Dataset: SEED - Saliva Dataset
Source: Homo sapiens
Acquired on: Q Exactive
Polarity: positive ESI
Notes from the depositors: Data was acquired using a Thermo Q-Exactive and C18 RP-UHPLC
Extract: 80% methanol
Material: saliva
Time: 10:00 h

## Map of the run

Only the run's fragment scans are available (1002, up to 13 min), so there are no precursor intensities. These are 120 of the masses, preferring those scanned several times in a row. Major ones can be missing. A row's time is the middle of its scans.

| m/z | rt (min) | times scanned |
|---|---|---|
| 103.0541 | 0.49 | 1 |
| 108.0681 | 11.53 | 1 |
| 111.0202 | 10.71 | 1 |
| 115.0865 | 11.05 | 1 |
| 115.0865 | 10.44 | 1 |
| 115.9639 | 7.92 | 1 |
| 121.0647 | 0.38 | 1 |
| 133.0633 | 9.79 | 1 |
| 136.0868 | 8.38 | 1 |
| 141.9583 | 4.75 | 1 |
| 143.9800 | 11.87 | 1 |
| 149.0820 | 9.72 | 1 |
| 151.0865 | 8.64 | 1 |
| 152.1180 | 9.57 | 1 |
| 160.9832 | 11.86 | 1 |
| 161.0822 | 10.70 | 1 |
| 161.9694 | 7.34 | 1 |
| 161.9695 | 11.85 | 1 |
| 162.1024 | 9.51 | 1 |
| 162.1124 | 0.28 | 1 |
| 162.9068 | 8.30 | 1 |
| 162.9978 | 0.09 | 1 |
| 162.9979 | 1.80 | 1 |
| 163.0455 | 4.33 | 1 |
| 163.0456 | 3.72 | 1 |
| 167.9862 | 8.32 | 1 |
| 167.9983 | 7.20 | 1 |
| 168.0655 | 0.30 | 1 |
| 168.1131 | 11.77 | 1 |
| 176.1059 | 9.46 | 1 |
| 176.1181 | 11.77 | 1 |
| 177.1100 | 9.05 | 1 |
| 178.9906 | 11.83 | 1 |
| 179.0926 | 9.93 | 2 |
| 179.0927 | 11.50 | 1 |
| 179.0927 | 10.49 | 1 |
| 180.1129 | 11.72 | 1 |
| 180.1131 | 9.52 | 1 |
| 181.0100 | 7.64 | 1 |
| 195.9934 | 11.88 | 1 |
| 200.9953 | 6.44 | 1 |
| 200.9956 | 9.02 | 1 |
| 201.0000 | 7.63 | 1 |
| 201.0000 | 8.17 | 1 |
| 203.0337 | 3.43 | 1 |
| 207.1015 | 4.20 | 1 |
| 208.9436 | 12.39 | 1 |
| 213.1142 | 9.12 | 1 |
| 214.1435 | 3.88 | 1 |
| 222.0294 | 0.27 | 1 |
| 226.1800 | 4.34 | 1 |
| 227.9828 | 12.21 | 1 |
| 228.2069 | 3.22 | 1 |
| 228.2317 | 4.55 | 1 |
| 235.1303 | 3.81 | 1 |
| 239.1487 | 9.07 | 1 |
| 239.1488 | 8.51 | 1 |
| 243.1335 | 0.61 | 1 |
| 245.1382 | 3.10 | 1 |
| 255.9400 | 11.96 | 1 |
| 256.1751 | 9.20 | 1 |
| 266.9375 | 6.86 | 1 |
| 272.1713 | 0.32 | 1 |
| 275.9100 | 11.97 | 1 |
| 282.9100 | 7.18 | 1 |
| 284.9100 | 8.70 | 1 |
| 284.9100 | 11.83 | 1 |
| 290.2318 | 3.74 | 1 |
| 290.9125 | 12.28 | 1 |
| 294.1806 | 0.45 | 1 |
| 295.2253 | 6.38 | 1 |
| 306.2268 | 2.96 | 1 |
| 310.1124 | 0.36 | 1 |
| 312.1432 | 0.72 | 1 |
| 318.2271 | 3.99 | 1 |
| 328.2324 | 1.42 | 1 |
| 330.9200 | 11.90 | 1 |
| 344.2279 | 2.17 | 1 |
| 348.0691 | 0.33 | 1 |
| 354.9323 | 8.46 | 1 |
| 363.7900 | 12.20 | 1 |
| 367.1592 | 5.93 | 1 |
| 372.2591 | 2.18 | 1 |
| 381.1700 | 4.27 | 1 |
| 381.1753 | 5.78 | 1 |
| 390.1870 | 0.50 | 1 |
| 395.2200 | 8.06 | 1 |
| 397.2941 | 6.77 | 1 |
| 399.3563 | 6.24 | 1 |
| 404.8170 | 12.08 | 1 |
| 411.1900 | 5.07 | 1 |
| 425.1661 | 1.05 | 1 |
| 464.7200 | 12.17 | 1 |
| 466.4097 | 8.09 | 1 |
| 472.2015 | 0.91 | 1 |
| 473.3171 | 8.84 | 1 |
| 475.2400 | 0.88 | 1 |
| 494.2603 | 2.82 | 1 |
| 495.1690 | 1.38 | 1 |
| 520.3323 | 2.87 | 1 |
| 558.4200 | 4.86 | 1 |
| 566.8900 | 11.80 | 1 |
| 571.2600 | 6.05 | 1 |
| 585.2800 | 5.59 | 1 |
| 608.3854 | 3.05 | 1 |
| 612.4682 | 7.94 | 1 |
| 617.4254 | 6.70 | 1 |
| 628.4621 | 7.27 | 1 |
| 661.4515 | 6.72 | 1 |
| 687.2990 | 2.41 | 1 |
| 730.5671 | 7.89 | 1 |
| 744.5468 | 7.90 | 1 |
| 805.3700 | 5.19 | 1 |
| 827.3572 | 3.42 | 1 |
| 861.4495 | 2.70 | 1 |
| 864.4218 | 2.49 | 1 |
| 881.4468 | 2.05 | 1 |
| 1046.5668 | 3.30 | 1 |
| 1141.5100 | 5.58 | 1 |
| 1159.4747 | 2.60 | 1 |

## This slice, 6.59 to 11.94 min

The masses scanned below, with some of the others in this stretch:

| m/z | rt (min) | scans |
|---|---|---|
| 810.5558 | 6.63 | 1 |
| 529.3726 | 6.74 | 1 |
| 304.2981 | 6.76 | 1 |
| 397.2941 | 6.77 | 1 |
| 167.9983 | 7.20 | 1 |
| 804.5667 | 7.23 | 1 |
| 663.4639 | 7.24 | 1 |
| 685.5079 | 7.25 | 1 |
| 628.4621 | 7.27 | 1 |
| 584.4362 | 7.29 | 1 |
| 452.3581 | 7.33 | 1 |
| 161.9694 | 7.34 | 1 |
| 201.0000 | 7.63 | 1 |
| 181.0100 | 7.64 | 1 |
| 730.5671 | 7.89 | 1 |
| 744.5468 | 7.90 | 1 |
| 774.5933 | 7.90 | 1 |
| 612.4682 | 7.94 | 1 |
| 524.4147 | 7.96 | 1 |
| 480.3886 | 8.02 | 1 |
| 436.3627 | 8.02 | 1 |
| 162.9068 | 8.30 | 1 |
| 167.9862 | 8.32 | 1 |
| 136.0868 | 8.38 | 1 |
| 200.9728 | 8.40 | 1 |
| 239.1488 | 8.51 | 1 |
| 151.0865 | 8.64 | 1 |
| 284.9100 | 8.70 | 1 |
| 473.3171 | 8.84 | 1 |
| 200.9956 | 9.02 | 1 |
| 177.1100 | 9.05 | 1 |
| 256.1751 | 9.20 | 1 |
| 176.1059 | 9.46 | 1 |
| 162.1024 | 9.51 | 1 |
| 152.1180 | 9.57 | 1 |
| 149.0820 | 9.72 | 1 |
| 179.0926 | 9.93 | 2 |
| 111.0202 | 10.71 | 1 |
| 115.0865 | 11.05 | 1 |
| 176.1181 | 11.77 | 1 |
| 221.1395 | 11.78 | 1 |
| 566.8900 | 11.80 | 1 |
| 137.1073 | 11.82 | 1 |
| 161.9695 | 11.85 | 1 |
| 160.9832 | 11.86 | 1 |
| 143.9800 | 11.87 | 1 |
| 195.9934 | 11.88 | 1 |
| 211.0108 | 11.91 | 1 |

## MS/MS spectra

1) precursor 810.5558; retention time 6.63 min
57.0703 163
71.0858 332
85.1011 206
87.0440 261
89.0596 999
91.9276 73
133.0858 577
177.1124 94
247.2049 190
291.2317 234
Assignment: C41H80NO14+; most likely C41H76O14 as [M+NH4]+. No structure assigned. (p = 0.93).
Annotated peaks:
57.0703 C4H9+
71.0858 C5H11+
85.1011 C6H13+
87.0440 C4H7O2+
89.0596 C4H9O2+
133.0858 C6H13O3+
177.1124 C8H17O4+
247.2049 C17H27O+
291.2317 C19H31O2+
Structure candidates for C41H76O14 [M+NH4]+, most likely first:
CCCCCCCCCc1ccc(OCCOCCOCCOCCOCCOCCOCCOCCOCCOCCOCCOCCOCCO)cc1 46%
CCCCCCC(C)(C)c1ccc(OCCOCCOCCOCCOCCOCCOCCOCCOCCOCCOCCOCCOCCO)cc1 7%
CCC(C)CCC(CC)c1ccc(OCCOCCOCCOCCOCCOCCOCCOCCOCCOCCOCCOCCOCCO)cc1 5%
CCCCCC(C)(CC)c1ccc(OCCOCCOCCOCCOCCOCCOCCOCCOCCOCCOCCOCCOCCO)cc1 4%
not listed 38%

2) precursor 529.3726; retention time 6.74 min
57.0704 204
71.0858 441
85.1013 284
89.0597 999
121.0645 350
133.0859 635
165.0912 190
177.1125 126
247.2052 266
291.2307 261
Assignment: C29H53O8+; most likely C29H52O8 as [M+H]+. No structure assigned. (p = 0.98). Class: Phenol ethers.
Annotated peaks:
57.0704 C4H9+
71.0858 C5H11+
85.1013 C6H13+
121.0645 C8H9O+
165.0912 C10H13O2+
247.2052 C17H27O+
Structure candidates for C29H52O8 [M+H]+, most likely first:
CCCCCCCCCc1ccc(OCCOCCOCCOCCOCCOCCOCCO)cc1 43%
CCCCCCC(C)(C)c1ccc(OCCOCCOCCOCCOCCOCCOCCO)cc1 5%
CCCCCCCCCc1ccccc1OCCOCCOCCOCCOCCOCCOCCO 3%
not listed 49%

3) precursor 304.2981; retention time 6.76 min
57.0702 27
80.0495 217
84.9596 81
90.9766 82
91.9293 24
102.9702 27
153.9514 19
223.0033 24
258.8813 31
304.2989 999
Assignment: By mass alone: 80.0495 C5H6N+, 57.0702 C4H9+.

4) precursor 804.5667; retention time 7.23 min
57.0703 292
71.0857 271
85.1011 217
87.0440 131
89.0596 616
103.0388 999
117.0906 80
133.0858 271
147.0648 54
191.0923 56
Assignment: C39H82NO15+; most likely C39H78O15 as [M+NH4]+. No structure assigned. (p = 0.97).
Annotated peaks:
57.0703 C4H9+
71.0857 C5H11+
85.1011 C6H13+
87.0440 C4H7O2+
89.0596 C4H9O2+
103.0388 C4H7O3+
117.0906 C6H13O2+
133.0858 C6H13O3+
147.0648 C6H11O4+
191.0923 C8H15O5+
Structure candidates for C39H78O15 [M+NH4]+, most likely first:
CCCCCCCCCCCCCOCCOCCOCCOCCOCCOCCOCCOCCOCCOCCOCCOCCOCC(=O)O 44%
CCCCCCCCCCCCCOC(=O)COCCOCCOCCOCCOCCOCCOCCOCCOCCOCCOCCOCCO (in silico) 3%
CCCCCCCCCCCCOCCOCCOCCOCCOCCOCCOCCOCCOCCOCCOCCOCCOCC(=O)OC 3%
not listed 50%

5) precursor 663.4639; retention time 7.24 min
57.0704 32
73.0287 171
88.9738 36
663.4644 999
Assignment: C33H68NaO11+; most likely C33H68O11 as [M+Na]+. No structure assigned. (p = 0.90). Class: Organooxygen compounds. Another ion of the same compound would help confirm this.
Annotated peaks:
57.0704 C4H9+
73.0287 C3H5O2+
663.4644 C33H68NaO11+ (precursor)

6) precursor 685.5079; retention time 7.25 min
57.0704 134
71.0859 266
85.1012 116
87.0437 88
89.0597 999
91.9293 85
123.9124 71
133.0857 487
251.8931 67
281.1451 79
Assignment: The ion is C35H73O12+. (p = 0.99).
Annotated peaks:
57.0704 C4H9+
71.0859 C5H11+
85.1012 C6H13+
87.0437 C4H7O2+
89.0597 C4H9O2+
133.0857 C6H13O3+

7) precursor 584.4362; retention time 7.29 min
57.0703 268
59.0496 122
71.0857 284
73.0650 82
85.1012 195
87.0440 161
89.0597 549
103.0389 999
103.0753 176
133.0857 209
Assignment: C29H62NO10+; most likely C29H58O10 as [M+NH4]+. No structure assigned. (p = 0.99).
Annotated peaks:
57.0703 C4H9+
59.0496 C3H7O+
71.0857 C5H11+
73.0650 C4H9O+
85.1012 C6H13+
87.0440 C4H7O2+
89.0597 C4H9O2+
103.0389 C4H7O3+
103.0753 C5H11O2+
133.0857 C6H13O3+
Structure candidates for C29H58O10 [M+NH4]+, most likely first:
CCCCCCCCCCCCCOCCOCCOCCOCCOCCOCCOCCOCC(=O)O 50%
not listed 50%

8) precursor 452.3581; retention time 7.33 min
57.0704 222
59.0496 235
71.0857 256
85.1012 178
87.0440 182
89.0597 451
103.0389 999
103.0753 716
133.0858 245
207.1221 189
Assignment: C23H50NO7+; most likely C23H46O7 as [M+NH4]+. No structure assigned. (p = 0.99).
Annotated peaks:
57.0704 C4H9+
59.0496 C3H7O+
71.0857 C5H11+
85.1012 C6H13+
87.0440 C4H7O2+
89.0597 C4H9O2+
103.0389 C4H7O3+
103.0753 C5H11O2+
133.0858 C6H13O3+
207.1221 C9H19O5+

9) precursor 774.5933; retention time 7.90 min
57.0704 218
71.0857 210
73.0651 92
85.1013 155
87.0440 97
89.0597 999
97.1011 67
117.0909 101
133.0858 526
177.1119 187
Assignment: C39H84NO13+; most likely C39H80O13 as [M+NH4]+. No structure assigned. (p = 0.96). Class: Organooxygen compounds.
Annotated peaks:
57.0704 C4H9+
71.0857 C5H11+
73.0651 C4H9O+
85.1013 C6H13+
87.0440 C4H7O2+
89.0597 C4H9O2+
97.1011 C7H13+
117.0909 C6H13O2+
133.0858 C6H13O3+
177.1119 C8H17O4+
Structure candidates for C39H80O13 [M+NH4]+, most likely first:
CCCCCCCCCCCCCCCOCCOCCOCCOCCOCCOCCOCCOCCOCCOCCOCCOCCO 49%
not listed 51%

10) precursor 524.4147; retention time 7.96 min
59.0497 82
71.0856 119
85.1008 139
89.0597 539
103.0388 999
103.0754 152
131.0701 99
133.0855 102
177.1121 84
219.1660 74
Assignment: C27H58NO8+; most likely C27H54O8 as [M+NH4]+. No structure assigned. (p = 0.97).
Annotated peaks:
59.0497 C3H7O+
71.0856 C5H11+
85.1008 C6H13+
103.0388 C4H7O3+
103.0754 C5H11O2+
131.0701 C6H11O3+
Structure candidates for C27H54O8 [M+NH4]+, most likely first:
CCCCCCCCCCCCCCCOCCOCCOCCOCCOCCOCC(=O)O 24%
not listed 76%

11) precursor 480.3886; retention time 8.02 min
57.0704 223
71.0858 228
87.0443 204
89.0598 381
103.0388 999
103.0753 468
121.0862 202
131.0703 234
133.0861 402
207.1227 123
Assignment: C25H54NO7+; most likely C25H50O7 as [M+NH4]+. No structure assigned. (p = 0.98).
Annotated peaks:
57.0704 C4H9+
71.0858 C5H11+
87.0443 C4H7O2+
103.0388 C4H7O3+
103.0753 C5H11O2+
121.0862 C5H13O3+
131.0703 C6H11O3+
207.1227 C9H19O5+
Structure candidates for C25H50O7 [M+NH4]+, most likely first:
CCCCCCCCCCCCCCCOC(=O)COCCOCCOCCOCCO (in silico) 8%
CCCCCCCCCCCCCCCOCCOCCOCCOCCOCC(=O)O 7%
not listed 85%

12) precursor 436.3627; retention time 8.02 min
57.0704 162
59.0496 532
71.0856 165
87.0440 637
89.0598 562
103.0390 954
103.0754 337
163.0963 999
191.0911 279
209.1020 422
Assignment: C23H50NO6+; most likely C23H46O6 as [M+NH4]+. No structure assigned. (p = 0.93).
Annotated peaks:
57.0704 C4H9+
59.0496 C3H7O+
71.0856 C5H11+
87.0440 C4H7O2+
103.0390 C4H7O3+
103.0754 C5H11O2+
163.0963 C7H15O4+
191.0911 C8H15O5+
209.1020 C8H17O6+
Structure candidates for C23H46O6 [M+NH4]+, most likely first:
2-[2-[2-(2-pentadecoxyethoxy)ethoxy]ethoxy]acetic acid, CCCCCCCCCCCCCCCOCCOCCOCCOCC(=O)O 44%
not listed 56%

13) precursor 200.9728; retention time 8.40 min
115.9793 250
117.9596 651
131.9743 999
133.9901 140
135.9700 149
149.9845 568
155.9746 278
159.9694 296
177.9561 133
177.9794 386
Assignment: Likely inorganic or metal-containing ion. (p = 0.80)

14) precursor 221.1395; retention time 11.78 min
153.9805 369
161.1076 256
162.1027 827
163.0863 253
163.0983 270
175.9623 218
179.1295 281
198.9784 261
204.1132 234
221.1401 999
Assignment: The ion is C11H17N4O+. Another ion of the same compound would help confirm this. (p = 0.97).
Annotated peaks:
161.1076 C10H13N2+ (CH4N2O lost)
162.1027 C9H12N3+ (C2H5NO lost)
163.0863 C9H11N2O+ (C2H6N2 lost)
163.0983 C8H11N4+ (C3H6O lost)
179.1295 C9H15N4+ (C2H2O lost)
204.1132 C11H14N3O+ (NH3 lost)
221.1401 C11H17N4O+ (precursor)

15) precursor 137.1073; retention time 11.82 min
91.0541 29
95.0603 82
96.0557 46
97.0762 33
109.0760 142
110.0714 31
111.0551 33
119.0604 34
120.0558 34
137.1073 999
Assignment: The ion is C8H13N2+. (p = 0.98).
Annotated peaks:
91.0541 C7H7+ (CH6N2 lost)
95.0603 C5H7N2+ (C3H6 lost)
97.0762 C5H9N2+ (C3H4 lost)
109.0760 C6H9N2+ (C2H4 lost)
137.1073 C8H13N2+ (precursor)
Structure candidates for C8H12N2 [M+H]+, most likely first:
2-ethyl-3,5-dimethylpyrazine, CCc1ncc(C)nc1C 14%
2,3,5,6-Tetramethylpyrazine, Cc1nc(C)c(C)nc1C 6%
3-Ethyl-2,5-dimethylpyrazine, CCc1nc(C)cnc1C 6%
2-Isopropyl-5-methylpyrazine, Cc1cnc(C(C)C)cn1 4%
5-Ethyl-2,3-dimethylpyrazine, CCc1cnc(C)c(C)n1 3%
not listed 67%

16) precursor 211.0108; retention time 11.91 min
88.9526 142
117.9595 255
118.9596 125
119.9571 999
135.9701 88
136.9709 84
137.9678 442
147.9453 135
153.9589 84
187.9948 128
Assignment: Likely inorganic or metal-containing ion. (p = 0.80)

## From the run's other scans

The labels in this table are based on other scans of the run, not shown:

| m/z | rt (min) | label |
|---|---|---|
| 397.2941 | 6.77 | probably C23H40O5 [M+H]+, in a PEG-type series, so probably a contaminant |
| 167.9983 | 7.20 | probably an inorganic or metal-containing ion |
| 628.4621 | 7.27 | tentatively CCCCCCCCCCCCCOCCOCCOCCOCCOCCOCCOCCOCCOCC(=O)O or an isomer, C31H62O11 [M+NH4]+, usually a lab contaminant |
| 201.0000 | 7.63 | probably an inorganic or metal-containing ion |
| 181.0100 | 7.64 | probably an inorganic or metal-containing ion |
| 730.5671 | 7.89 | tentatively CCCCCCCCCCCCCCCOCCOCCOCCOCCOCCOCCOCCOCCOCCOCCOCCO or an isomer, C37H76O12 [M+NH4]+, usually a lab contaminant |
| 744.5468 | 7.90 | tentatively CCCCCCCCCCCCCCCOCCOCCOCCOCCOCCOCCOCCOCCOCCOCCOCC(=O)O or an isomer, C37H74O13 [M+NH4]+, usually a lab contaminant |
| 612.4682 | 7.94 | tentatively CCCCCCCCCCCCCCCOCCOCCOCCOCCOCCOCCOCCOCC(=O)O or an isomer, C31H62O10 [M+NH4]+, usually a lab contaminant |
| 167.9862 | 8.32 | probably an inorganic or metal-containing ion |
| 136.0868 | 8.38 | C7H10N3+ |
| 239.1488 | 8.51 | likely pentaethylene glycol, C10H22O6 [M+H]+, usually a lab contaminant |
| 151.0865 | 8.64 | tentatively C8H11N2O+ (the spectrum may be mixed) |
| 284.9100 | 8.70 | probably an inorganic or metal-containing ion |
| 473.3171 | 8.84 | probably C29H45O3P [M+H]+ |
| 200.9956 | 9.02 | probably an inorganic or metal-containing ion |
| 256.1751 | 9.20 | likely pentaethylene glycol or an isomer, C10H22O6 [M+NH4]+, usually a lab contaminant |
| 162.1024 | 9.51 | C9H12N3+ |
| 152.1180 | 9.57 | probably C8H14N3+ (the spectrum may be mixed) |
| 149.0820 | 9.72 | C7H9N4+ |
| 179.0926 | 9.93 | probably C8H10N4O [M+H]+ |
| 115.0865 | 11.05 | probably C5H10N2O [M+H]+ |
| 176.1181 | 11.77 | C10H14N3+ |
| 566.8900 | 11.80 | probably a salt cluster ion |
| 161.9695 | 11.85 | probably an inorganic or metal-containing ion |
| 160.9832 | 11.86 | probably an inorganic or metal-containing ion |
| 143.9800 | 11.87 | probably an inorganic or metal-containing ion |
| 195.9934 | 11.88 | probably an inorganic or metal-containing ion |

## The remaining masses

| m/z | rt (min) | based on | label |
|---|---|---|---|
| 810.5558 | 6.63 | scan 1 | probably C41H76O14 [M+NH4]+ |
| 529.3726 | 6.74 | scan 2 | probably C29H52O8 [M+H]+, in a PEG-type series, so probably a contaminant |
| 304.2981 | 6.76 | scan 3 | not assigned |
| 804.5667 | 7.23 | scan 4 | probably C39H78O15 [M+NH4]+, in a PEG-type series, so probably a contaminant |
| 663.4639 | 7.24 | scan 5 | probably C33H68O11 [M+Na]+ |
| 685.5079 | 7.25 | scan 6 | C35H73O12+ |
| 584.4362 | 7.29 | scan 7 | probably C29H58O10 [M+NH4]+, in a PEG-type series, so probably a contaminant |
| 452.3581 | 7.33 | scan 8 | probably C23H46O7 [M+NH4]+, in a PEG-type series, so probably a contaminant |
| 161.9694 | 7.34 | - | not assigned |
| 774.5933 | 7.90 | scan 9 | probably C39H80O13 [M+NH4]+ |
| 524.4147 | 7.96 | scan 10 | probably C27H54O8 [M+NH4]+, in a PEG-type series, so probably a contaminant |
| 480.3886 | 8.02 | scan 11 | probably C25H50O7 [M+NH4]+, in a PEG-type series, so probably a contaminant |
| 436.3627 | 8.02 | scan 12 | probably C23H46O6 [M+NH4]+, in a PEG-type series, so probably a contaminant |
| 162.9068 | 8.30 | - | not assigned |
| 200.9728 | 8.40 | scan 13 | probably an inorganic or metal-containing ion |
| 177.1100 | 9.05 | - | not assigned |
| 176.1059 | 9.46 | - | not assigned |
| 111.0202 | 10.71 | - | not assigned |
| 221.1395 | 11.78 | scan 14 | probably C11H17N4O+ |
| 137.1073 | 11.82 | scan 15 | C8H13N2+ |
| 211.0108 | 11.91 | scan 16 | probably an inorganic or metal-containing ion |